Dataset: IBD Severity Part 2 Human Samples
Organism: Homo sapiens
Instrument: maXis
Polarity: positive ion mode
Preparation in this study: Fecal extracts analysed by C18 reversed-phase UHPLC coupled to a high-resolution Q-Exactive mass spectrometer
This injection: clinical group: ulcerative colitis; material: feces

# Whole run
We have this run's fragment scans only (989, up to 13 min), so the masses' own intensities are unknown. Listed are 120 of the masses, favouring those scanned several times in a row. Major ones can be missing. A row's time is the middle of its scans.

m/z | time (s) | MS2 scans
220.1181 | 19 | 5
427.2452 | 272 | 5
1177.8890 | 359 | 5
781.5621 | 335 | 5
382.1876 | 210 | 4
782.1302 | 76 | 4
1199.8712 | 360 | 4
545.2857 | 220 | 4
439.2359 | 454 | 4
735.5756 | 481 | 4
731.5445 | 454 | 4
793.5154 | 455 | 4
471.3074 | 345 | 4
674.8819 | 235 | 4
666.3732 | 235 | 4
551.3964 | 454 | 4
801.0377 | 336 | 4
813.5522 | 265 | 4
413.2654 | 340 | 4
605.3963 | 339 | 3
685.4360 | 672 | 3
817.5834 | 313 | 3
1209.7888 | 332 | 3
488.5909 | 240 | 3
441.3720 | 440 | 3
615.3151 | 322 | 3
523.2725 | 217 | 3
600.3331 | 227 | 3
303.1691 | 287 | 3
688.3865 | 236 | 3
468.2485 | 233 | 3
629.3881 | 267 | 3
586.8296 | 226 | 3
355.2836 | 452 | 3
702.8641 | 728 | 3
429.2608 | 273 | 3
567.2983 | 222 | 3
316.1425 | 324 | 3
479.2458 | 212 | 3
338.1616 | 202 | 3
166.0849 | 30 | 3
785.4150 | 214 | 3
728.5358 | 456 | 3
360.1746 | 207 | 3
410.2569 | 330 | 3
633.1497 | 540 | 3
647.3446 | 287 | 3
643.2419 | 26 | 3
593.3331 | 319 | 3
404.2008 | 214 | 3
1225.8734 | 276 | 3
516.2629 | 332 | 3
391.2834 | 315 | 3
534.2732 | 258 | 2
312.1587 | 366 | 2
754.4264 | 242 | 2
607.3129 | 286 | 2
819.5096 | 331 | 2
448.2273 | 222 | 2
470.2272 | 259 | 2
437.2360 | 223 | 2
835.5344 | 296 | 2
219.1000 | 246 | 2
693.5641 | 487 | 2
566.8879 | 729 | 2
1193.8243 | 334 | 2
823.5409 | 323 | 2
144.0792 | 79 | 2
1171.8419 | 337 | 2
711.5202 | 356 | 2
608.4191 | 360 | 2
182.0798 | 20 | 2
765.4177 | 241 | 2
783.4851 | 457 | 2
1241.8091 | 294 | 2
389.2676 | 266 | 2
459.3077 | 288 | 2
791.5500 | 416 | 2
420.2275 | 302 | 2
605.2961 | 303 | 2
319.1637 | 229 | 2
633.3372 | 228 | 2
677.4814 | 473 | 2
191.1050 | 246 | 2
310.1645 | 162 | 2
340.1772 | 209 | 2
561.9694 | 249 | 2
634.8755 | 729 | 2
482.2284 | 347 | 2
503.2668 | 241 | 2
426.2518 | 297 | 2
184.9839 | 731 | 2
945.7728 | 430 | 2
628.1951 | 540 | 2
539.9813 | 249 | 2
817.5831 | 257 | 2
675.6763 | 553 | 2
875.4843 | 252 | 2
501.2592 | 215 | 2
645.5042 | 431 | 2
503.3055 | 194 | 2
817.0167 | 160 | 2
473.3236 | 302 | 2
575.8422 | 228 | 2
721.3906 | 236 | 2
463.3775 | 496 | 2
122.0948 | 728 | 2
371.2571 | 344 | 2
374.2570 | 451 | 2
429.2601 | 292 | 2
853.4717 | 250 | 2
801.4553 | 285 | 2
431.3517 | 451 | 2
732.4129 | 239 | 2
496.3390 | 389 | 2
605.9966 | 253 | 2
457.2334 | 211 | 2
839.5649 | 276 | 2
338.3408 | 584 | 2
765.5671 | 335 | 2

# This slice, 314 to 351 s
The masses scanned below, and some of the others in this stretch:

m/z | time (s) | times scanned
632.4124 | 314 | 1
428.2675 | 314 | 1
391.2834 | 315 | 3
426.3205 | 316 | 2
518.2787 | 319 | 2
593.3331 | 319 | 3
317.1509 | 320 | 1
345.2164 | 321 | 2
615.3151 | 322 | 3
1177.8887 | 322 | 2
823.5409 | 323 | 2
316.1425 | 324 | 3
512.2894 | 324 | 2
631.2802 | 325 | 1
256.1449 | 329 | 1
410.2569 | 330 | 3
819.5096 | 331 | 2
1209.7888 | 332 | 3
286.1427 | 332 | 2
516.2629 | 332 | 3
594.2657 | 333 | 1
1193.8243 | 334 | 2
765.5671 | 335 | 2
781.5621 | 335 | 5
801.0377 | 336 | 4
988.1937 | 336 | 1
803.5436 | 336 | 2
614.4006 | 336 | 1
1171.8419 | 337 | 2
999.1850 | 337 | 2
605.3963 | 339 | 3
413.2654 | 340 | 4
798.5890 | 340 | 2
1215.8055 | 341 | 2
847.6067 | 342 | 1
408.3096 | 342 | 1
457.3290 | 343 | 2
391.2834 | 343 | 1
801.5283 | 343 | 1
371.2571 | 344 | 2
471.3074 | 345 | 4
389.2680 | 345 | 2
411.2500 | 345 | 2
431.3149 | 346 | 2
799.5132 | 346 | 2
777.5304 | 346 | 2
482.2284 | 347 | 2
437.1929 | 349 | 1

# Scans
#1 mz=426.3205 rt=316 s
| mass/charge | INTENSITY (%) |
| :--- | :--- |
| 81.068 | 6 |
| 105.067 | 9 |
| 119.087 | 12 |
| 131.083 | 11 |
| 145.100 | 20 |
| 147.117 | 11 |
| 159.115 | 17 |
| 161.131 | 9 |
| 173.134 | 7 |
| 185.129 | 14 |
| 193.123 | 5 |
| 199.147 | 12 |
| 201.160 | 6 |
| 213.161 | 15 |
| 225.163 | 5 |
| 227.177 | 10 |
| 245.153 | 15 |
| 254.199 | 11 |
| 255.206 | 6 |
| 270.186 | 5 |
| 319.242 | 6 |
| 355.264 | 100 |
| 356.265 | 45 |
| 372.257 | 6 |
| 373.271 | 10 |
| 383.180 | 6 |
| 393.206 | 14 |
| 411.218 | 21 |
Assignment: Composition C24H44NO5+; not identified further.

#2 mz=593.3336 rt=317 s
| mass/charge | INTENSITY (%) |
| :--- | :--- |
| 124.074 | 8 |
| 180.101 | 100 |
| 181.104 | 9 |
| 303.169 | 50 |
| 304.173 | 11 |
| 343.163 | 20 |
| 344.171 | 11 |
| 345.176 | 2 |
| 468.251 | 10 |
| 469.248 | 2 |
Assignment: [M+H]+ of C33H44N4O6; best candidate, uncertain: Urobilinogen, CCC1=C(C)C(Cc2[nH]c(Cc3[nH]c(CC4NC(=O)C(C)=C4CC)c(C)c3CCC(=O)O)c(CCC(=O)O)c2C)NC1=O. Confidence 0.65.
Structure candidates for C33H44N4O6 [M+H]+, most likely first: Urobilinogen, CCC1=C(C)C(Cc2[nH]c(Cc3[nH]c(CC4NC(=O)C(C)=C4CC)c(C)c3CCC(=O)O)c(CCC(=O)O)c2C)NC1=O, p=0.65; CCC1=C(C)C(Cc2[nH]c(Cc3[nH]c(CC4NC(=O)C(CC)=C4C)c(C)c3CCC(=O)O)c(CCC(=O)O)c2C)NC1=O, p=0.06; not listed, p=0.29
Peak assignments: m/z 468.251 C31H34NO3+; m/z 344.171 C22H22N3O+; m/z 303.169 C17H23N2O3+; m/z 180.101 C10H14NO2+; m/z 124.074 C7H10NO+

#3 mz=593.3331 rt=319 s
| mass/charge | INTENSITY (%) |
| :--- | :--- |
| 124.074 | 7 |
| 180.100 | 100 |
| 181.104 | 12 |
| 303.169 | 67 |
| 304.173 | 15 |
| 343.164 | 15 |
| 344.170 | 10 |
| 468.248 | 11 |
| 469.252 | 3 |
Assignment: [M+H]+ of C33H44N4O6; best candidate, uncertain: Urobilinogen, CCC1=C(C)C(Cc2[nH]c(Cc3[nH]c(CC4NC(=O)C(C)=C4CC)c(C)c3CCC(=O)O)c(CCC(=O)O)c2C)NC1=O. Confidence 0.65.
Structure candidates for C33H44N4O6 [M+H]+, most likely first: Urobilinogen, CCC1=C(C)C(Cc2[nH]c(Cc3[nH]c(CC4NC(=O)C(C)=C4CC)c(C)c3CCC(=O)O)c(CCC(=O)O)c2C)NC1=O, p=0.65; CCC1=C(C)C(Cc2[nH]c(Cc3[nH]c(CC4NC(=O)C(CC)=C4C)c(C)c3CCC(=O)O)c(CCC(=O)O)c2C)NC1=O, p=0.06; not listed, p=0.29
Peak assignments: m/z 180.100 C10H14NO2+; m/z 124.074 C7H10NO+

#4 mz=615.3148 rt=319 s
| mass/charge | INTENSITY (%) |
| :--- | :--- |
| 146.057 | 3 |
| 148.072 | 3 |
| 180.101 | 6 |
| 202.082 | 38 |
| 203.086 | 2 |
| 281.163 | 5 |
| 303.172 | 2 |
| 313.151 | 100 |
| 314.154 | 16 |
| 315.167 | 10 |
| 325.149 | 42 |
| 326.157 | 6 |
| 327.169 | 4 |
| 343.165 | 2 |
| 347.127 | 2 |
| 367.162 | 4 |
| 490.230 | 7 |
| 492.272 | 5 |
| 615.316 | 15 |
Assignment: Appears at about the same time as scan 2, and together they fit one molecule, C33H44N4O6, as [M+H]+ there and [M+Na]+ here. [M+Na]+ of C33H44N4O6; best candidate, uncertain: Urobilinogen, CCC1=C(C)C(Cc2[nH]c(Cc3[nH]c(CC4NC(=O)C(C)=C4CC)c(C)c3CCC(=O)O)c(CCC(=O)O)c2C)NC1=O. Confidence 0.56.
Structure candidates for C33H44N4O6 [M+Na]+, most likely first: Urobilinogen, CCC1=C(C)C(Cc2[nH]c(Cc3[nH]c(CC4NC(=O)C(C)=C4CC)c(C)c3CCC(=O)O)c(CCC(=O)O)c2C)NC1=O, p=0.56; CCC1=C(C)C(Cc2[nH]c(Cc3[nH]c(CC4NC(=O)C(CC)=C4C)c(C)c3CCC(=O)O)c(CCC(=O)O)c2C)NC1=O, p=0.16; not listed, p=0.28
Peak assignments: m/z 615.316 precursor; m/z 492.272 C30H38NO5+; m/z 180.101 C10H14NO2+

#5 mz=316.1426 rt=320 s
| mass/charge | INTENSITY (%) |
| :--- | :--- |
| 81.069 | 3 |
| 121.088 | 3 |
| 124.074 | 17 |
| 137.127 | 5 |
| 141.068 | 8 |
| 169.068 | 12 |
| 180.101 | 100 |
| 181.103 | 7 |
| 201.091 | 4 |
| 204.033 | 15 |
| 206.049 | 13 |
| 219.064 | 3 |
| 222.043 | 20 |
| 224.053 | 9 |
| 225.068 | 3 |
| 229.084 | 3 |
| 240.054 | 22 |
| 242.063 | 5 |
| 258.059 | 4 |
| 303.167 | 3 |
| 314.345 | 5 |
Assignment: Reads as calcium adduct ion (CaC13H26NO5+). Confidence 0.51.

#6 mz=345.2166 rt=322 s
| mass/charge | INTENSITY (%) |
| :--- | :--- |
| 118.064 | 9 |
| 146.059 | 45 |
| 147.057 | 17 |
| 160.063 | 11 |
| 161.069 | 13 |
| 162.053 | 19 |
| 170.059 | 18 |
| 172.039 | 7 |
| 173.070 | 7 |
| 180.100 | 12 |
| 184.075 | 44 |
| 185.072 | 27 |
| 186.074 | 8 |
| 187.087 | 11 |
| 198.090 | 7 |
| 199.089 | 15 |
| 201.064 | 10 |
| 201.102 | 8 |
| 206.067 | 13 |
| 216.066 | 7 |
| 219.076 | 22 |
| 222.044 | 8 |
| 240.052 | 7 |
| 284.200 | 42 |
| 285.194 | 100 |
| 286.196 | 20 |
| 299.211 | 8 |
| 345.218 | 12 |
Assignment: Neutral losses: C2H4O2 to 285.194. Candidate ion formulas, none certain: C20H29N2O3+, score 0.88. Top candidate: [M+H]+ of C20H28N2O3. Assuming C20H29N2O3+: peaks explained: 299.211 C19H27N2O+, 285.194 C18H25N2O+, 284.200 C19H26NO+, 219.076 C11H11N2O3+, 201.102 C12H13N2O+, 201.064 C11H9N2O2+, 198.090 C13H12NO+, 187.087 C11H11N2O+, 184.075 C12H10NO+, 180.100 C10H14NO2+, 173.070 C10H9N2O+, 172.039 C10H6NO2+, 170.059 C11H8NO+, 162.053 C9H8NO2+, 161.069 C9H9N2O+, 146.059 C9H8NO+, 118.064 C8H8N+.

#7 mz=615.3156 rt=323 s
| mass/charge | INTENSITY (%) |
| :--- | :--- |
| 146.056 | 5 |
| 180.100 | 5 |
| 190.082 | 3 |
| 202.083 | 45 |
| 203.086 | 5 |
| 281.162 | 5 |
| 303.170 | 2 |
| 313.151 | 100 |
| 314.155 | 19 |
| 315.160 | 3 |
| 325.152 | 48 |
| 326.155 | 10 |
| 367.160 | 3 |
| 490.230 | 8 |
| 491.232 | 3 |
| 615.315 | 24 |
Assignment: Elutes with scan 2, and together they fit one molecule, C33H44N4O6, as [M+H]+ there and [M+Na]+ here. Likely Urobilinogen, CCC1=C(C)C(Cc2[nH]c(Cc3[nH]c(CC4NC(=O)C(C)=C4CC)c(C)c3CCC(=O)O)c(CCC(=O)O)c2C)NC1=O (C33H44N4O6, [M+Na]+). Confidence 0.72.
Structure candidates for C33H44N4O6 [M+Na]+, most likely first: Urobilinogen, CCC1=C(C)C(Cc2[nH]c(Cc3[nH]c(CC4NC(=O)C(C)=C4CC)c(C)c3CCC(=O)O)c(CCC(=O)O)c2C)NC1=O, p=0.72; CCC1=C(C)C(Cc2[nH]c(Cc3[nH]c(CC4NC(=O)C(CC)=C4C)c(C)c3CCC(=O)O)c(CCC(=O)O)c2C)NC1=O, p=0.08; not listed, p=0.20
Peak assignments: m/z 615.315 precursor; m/z 180.100 C10H14NO2+

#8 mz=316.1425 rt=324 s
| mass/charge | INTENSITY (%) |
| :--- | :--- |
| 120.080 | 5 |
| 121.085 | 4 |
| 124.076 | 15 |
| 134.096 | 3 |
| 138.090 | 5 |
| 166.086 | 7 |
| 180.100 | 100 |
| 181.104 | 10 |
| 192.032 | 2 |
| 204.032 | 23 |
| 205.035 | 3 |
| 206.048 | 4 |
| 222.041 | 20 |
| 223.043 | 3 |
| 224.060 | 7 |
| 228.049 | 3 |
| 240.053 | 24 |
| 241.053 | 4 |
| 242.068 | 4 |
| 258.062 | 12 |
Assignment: Reads as calcium adduct ion (CaC13H26NO5+). Confidence 0.51.

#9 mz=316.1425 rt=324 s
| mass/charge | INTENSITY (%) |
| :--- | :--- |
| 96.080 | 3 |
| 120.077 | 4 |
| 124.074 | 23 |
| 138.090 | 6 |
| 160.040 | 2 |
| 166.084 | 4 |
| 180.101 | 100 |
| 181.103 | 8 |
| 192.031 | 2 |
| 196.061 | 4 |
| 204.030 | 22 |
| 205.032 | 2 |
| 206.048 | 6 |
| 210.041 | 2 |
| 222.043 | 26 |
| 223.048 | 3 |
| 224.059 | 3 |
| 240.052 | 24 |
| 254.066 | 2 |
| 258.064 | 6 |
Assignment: Reads as calcium adduct ion (CaC13H26NO5+). Confidence 0.51.

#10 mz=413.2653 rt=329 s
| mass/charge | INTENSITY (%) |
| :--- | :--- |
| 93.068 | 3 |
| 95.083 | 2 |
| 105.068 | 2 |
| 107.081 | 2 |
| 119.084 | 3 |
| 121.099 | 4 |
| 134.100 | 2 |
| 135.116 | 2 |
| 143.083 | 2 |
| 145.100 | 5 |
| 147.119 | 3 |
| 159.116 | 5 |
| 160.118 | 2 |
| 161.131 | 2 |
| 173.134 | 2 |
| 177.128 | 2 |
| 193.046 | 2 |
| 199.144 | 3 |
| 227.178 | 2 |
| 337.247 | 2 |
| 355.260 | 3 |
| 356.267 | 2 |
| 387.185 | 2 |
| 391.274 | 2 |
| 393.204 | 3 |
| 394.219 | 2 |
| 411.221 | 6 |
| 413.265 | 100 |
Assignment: Composition C24H38NaO4+; not identified further. Confidence 0.94.
Structure candidates for C24H38O4 [M+Na]+, most likely first: CC(CCC(=O)O)C1CCC2C3CC(=O)C4CC(O)CCC4(C)C3CCC12C, p=0.04; 3beta,12alpha-Dihydroxychol-5-en-24-oic Acid, CC(CCC(=O)O)C1CCC2C3CC=C4CC(O)CCC4(C)C3CC(O)C12C, p=0.03; Apocholic acid, CC(CCC(=O)O)C1CCC2=C3CCC4CC(O)CCC4(C)C3CC(O)C21C, p=0.03; not listed, p=0.90
Peak assignments: m/z 413.265 precursor; m/z 227.178 C17H23+; m/z 161.131 C12H17+; m/z 159.116 C12H15+; m/z 145.100 C11H13+; m/z 135.116 C10H15+; m/z 121.099 C9H13+; m/z 119.084 C9H11+

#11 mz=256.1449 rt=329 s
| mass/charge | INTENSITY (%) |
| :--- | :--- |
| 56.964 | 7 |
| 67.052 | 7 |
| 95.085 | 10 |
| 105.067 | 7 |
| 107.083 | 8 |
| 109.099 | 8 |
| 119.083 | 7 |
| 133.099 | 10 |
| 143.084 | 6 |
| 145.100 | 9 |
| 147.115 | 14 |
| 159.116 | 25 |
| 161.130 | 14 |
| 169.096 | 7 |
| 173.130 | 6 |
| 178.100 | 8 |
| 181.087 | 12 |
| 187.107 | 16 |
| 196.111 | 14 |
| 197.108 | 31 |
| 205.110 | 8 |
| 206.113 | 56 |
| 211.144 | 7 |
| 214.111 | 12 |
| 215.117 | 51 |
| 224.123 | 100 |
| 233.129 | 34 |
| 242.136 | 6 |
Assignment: By mass alone: 159.116 C12H15+, 145.100 C11H13+, 95.085 C7H11+.

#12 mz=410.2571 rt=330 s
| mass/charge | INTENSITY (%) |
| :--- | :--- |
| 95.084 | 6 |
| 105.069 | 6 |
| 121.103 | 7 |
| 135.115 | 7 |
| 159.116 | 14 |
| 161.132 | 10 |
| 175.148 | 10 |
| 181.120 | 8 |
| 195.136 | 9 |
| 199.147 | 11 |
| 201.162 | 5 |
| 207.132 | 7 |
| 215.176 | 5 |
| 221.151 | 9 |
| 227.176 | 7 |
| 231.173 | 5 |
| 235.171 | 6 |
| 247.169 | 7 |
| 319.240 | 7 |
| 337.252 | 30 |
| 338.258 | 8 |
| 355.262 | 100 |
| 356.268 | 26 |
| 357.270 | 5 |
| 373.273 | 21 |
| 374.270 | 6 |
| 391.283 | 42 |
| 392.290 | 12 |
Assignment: By mass alone: 159.116 C12H15+, 105.069 C8H9+.

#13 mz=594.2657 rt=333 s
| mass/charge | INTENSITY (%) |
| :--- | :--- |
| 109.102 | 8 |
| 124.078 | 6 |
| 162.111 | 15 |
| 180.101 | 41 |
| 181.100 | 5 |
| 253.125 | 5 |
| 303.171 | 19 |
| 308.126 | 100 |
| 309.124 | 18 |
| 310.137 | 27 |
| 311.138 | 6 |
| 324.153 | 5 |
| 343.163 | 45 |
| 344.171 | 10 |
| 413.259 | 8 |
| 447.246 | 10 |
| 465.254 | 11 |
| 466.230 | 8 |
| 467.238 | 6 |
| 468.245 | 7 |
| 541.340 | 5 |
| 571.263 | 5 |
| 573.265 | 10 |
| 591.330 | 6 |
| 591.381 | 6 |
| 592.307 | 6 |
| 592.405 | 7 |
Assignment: Best ion formula, uncertain: C34H38N2NaO6+. What was isolated is the M+1 isotope of that ion. Confidence 0.67.

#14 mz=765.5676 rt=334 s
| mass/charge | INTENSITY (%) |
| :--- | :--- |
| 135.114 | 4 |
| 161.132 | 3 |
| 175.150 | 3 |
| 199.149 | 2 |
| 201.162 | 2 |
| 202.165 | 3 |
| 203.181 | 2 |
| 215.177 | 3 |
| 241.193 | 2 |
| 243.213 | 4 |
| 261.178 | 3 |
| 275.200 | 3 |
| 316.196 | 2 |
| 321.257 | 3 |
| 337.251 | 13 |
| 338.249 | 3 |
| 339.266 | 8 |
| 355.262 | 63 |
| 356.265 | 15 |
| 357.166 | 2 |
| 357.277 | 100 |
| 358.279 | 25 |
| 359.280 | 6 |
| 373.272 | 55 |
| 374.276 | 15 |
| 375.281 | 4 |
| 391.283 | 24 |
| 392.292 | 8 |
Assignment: Best ion formula, uncertain: C48H77O7+. Confidence 0.76.
Peak assignments: m/z 391.283 C24H39O4+; m/z 373.272 C24H37O3+; m/z 357.277 C24H37O2+; m/z 355.262 C24H35O2+; m/z 339.266 C24H35O+; m/z 337.251 C24H33O+

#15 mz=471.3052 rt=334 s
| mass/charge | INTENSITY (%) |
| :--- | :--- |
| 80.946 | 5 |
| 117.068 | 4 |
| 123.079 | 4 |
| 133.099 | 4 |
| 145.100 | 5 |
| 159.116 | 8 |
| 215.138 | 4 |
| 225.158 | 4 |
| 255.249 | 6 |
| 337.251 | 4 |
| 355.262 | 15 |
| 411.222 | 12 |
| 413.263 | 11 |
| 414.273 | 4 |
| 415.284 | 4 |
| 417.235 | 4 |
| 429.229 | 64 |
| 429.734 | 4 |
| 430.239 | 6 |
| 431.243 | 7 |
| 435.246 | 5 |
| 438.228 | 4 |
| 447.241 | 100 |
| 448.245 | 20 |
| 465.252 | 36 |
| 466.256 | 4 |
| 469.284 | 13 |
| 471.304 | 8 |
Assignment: By mass alone: 159.116 C12H15+, 145.100 C11H13+.

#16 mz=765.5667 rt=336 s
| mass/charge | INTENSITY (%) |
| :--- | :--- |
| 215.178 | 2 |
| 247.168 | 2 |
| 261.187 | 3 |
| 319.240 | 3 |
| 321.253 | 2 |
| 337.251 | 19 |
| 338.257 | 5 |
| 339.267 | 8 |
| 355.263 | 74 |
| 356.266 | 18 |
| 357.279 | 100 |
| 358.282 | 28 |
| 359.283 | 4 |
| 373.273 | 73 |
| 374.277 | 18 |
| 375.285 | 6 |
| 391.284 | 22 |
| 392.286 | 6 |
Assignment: Best ion formula, uncertain: C48H77O7+. Confidence 0.76.
Peak assignments: m/z 391.284 C24H39O4+; m/z 375.285 C24H39O3+; m/z 373.273 C24H37O3+; m/z 357.279 C24H37O2+; m/z 355.263 C24H35O2+; m/z 339.267 C24H35O+; m/z 337.251 C24H33O+

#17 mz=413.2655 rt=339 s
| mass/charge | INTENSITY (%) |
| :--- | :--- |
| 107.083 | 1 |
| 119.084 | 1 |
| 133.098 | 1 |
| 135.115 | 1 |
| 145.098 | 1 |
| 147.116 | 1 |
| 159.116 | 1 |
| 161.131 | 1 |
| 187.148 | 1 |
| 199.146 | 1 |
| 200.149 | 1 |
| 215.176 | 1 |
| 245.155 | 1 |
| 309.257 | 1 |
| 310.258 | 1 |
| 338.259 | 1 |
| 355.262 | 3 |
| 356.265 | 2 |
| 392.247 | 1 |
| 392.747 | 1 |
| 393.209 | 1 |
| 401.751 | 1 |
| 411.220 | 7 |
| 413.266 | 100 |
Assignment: C24H38NaO4+; most likely C24H38O4 as [M+Na]+. No structure assigned. Confidence 0.81.
Structure candidates for C24H38O4 [M+Na]+, most likely first: Apocholic acid, CC(CCC(=O)O)C1CCC2=C3CCC4CC(O)CCC4(C)C3CC(O)C21C, p=0.10; 3beta,12alpha-Dihydroxychol-5-en-24-oic Acid, CC(CCC(=O)O)C1CCC2C3CC=C4CC(O)CCC4(C)C3CC(O)C12C, p=0.04; 3beta,6beta-Dihydroxychol-4-en-24-oic Acid, CC(CCC(=O)O)C1CCC2C3CC(O)C4=CC(O)CCC4(C)C3CCC12C, p=0.04; 7beta-Hydroxy-12-oxo-5beta-cholan-24-oic Acid, CC(CCC(=O)O)C1CCC2C3C(O)CC4CCCCC4(C)C3CC(=O)C12C, p=0.03; not listed, p=0.79
Peak assignments: m/z 413.266 precursor; m/z 355.262 C24H35O2+; m/z 309.257 C23H33+; m/z 199.146 C15H19+; m/z 187.148 C14H19+; m/z 161.131 C12H17+; m/z 159.116 C12H15+; m/z 147.116 C11H15+; m/z 135.115 C10H15+; m/z 119.084 C9H11+

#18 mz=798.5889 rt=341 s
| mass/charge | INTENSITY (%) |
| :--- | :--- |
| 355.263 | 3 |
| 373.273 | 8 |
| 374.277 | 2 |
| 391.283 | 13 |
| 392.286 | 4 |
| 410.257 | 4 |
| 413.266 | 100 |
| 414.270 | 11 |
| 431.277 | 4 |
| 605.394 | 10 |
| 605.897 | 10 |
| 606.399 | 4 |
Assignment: Elutes with scan 17, and together they fit one molecule, C24H38O4, as [M+Na]+ there and [2M+NH4]+ here. That would make the ion C48H80NO8+.
Peak assignments: m/z 605.394 C35H57O8+; m/z 413.266 C26H37O4+

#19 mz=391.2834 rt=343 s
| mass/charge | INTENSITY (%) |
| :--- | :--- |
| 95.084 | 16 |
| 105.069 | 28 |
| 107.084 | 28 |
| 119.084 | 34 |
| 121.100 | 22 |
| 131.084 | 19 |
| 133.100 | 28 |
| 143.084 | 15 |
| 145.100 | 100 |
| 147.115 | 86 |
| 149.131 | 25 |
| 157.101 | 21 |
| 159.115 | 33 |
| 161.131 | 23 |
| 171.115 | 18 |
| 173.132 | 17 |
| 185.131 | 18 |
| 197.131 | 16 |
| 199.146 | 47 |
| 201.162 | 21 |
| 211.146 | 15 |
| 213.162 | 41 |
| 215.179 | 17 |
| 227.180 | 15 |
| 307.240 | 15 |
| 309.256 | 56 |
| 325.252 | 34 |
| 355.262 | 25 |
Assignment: Appears at about the same time as scan 17, and the two masses fit one molecule, C24H38O4, as [M+Na]+ there and [M+H]+ here. C24H38O4, [M+H]+: 12-Ketolithocholic acid or an isomer (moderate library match). CC(CCC(=O)O)C1CCC2C3CCC4CC(O)CCC4(C)C3CC(=O)C12C.
Peak assignments: m/z 355.262 C24H35O2+ (loss of 2 H2O); m/z 309.256 C23H33+; m/z 215.179 C16H23+; m/z 213.162 C16H21+; m/z 201.162 C15H21+; m/z 199.146 C15H19+; m/z 185.131 C14H17+; m/z 173.132 C13H17+; m/z 171.115 C13H15+; m/z 161.131 C12H17+; m/z 159.115 C12H15+; m/z 157.101 C12H13+; m/z 149.131 C11H17+; m/z 147.115 C11H15+; m/z 145.100 C11H13+; m/z 143.084 C11H11+; m/z 133.100 C10H13+; m/z 131.084 C10H11+; m/z 121.100 C9H13+; m/z 119.084 C9H11+; m/z 107.084 C8H11+; m/z 105.069 C8H9+; m/z 95.084 C7H11+

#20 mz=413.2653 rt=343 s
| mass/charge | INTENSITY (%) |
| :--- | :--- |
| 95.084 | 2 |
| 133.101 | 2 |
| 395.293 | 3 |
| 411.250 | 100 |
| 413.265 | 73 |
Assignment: Comes out with scan 19, and the two masses fit one molecule, C24H38O4, as [M+H]+ there and [M+Na]+ here. So this ion is probably C24H38NaO4+.

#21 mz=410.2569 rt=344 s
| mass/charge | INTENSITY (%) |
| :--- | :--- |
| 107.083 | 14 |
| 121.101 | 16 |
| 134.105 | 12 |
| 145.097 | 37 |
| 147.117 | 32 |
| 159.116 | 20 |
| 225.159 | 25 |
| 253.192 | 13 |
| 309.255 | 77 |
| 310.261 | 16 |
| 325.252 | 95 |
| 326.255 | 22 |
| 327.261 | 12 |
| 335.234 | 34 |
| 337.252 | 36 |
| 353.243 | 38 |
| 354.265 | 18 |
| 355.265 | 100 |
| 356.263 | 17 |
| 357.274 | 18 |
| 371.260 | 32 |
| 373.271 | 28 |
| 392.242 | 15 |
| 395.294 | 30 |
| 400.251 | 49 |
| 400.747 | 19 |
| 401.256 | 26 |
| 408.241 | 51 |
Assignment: Neutral losses: H2O to 392.242. By mass alone: 159.116 C12H15+, 147.117 C11H15+, 121.101 C9H13+.

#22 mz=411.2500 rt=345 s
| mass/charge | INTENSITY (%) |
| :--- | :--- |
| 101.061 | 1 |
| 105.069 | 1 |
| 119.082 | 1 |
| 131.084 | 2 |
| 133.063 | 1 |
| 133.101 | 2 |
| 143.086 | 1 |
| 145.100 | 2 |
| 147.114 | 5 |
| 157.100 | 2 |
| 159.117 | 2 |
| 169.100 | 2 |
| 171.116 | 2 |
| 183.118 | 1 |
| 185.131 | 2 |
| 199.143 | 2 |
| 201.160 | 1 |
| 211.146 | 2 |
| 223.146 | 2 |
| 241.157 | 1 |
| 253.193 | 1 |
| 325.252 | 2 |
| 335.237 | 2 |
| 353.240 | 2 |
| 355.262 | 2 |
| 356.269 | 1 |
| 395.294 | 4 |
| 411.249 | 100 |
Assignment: C24H36NaO4+; most likely C24H36O4 as [M+Na]+. No structure assigned. Confidence 0.90. Class: Steroids and steroid derivatives. This scan alone may not settle the call.
Structure candidates for C24H36O4 [M+Na]+, most likely first: 3,12-Diketocholanic acid, CC(CCC(=O)O)C1CCC2C3CCC4CC(=O)CCC4(C)C3CC(=O)C12C, p=0.48; CC(C=CC(=O)O)C1CCC2C3C(=O)CC4CC(O)CCC4(C)C3CCC12C, p=0.05; not listed, p=0.47
Peak assignments: m/z 411.249 precursor; m/z 353.240 C22H34NaO2+ (loss of C2H2O2); m/z 335.237 C24H31O+; m/z 325.252 C23H33O+ (loss of CH3NaO3); m/z 253.193 C19H25+; m/z 241.157 C17H21O+; m/z 185.131 C14H17+; m/z 171.116 C13H15+; m/z 169.100 C13H13+; m/z 157.100 C12H13+; m/z 145.100 C11H13+; m/z 133.101 C10H13+; m/z 133.063 C9H9O+; m/z 131.084 C10H11+; m/z 105.069 C8H9+

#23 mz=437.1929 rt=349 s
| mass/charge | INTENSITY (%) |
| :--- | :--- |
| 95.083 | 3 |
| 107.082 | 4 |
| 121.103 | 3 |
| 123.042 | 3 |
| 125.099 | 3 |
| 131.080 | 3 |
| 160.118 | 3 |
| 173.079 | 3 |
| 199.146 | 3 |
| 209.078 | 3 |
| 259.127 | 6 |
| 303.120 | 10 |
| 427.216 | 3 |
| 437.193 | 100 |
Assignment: Best ion formula, uncertain: C24H30NaO6+. This scan alone may not settle the call. Confidence 0.71.
Structure candidates for C24H30O6 [M+Na]+, most likely first: Dimethyldibenzylidene sorbitol, Cc1ccc(C2OC3COC(c4ccc(C)c(C)c4)OC3C(C(O)CO)O2)cc1C, p=0.10; CCc1ccc(C2OC3COC(c4ccc(CC)cc4)OC3C(C(O)CO)O2)cc1, p=0.05; not listed, p=0.85
Peak assignments: m/z 437.193 precursor; m/z 259.127 C14H20NaO3+; m/z 199.146 C15H19+; m/z 173.079 C8H13O4+; m/z 123.042 C7H7O2+

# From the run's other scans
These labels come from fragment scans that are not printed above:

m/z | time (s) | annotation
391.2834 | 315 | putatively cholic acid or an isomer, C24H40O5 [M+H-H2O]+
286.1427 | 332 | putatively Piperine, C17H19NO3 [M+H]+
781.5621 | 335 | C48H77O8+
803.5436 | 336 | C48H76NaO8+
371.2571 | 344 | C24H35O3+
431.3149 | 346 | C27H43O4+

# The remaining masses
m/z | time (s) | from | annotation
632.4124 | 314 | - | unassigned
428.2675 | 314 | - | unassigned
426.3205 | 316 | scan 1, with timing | probably [M+NH4]+ of the molecule that gives 391.2834 (putatively cholic acid or an isomer)
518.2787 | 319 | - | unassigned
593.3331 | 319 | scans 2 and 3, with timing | probably [M+H]+ of the molecule that gives 615.3151 (likely Urobilinogen)
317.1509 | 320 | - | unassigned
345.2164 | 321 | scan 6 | unassigned
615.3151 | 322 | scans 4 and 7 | likely Urobilinogen, C33H44N4O6 [M+Na]+
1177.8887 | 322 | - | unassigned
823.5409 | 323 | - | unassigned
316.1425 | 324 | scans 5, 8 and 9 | probably a calcium adduct ion
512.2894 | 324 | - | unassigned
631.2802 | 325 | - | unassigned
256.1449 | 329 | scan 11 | unassigned
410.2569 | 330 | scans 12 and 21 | unassigned
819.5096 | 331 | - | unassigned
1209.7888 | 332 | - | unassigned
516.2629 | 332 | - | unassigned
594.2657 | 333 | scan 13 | perhaps an isotope peak of C34H38N2NaO6+
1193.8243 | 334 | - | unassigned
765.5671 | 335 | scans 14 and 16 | tentatively C48H77O7+
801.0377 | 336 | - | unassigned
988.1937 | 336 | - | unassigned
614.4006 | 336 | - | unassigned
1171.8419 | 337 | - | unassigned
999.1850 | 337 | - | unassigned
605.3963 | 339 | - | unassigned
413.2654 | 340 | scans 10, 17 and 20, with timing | probably [M+Na]+ of the molecule that gives 391.2834 (tentatively 12-Ketolithocholic acid or an isomer)
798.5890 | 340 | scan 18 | tentatively C48H80NO8+
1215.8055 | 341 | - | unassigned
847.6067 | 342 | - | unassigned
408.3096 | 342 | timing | probably [M+NH4]+ of the molecule that gives 391.2834 (tentatively 12-Ketolithocholic acid or an isomer)
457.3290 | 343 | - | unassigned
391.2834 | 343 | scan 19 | tentatively 12-Ketolithocholic acid or an isomer, C24H38O4 [M+H]+
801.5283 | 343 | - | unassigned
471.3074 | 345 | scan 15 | unassigned
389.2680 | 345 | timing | probably [M+H]+ of the molecule that gives 411.2500 (C24H36O4)
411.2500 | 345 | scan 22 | probably C24H36O4 [M+Na]+
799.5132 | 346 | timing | probably [2M+Na]+ of the molecule that gives 411.2500 (C24H36O4)
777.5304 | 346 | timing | probably [2M+H]+ of the molecule that gives 411.2500 (C24H36O4)
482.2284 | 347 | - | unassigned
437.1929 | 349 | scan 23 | tentatively C24H30NaO6+

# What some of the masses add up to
- At 315 s, 2 masses probably come from one molecule, putatively cholic acid or an isomer (C24H40O5): 391.2834 [M+H-H2O]+ and 426.3205 [M+NH4]+.
- At 322 s, 2 masses probably come from one molecule, likely Urobilinogen (C33H44N4O6): 615.3151 [M+Na]+ and 593.3331 [M+H]+.
- At 343 s, 3 masses probably come from one molecule, tentatively 12-Ketolithocholic acid or an isomer (C24H38O4): 391.2834 [M+H]+, 413.2654 [M+Na]+ and 408.3096 [M+NH4]+.
- At 345 s, 4 masses probably come from one molecule, C24H36O4: 411.2500 [M+Na]+, 389.2680 [M+H]+, 777.5304 [2M+H]+ and 799.5132 [2M+Na]+.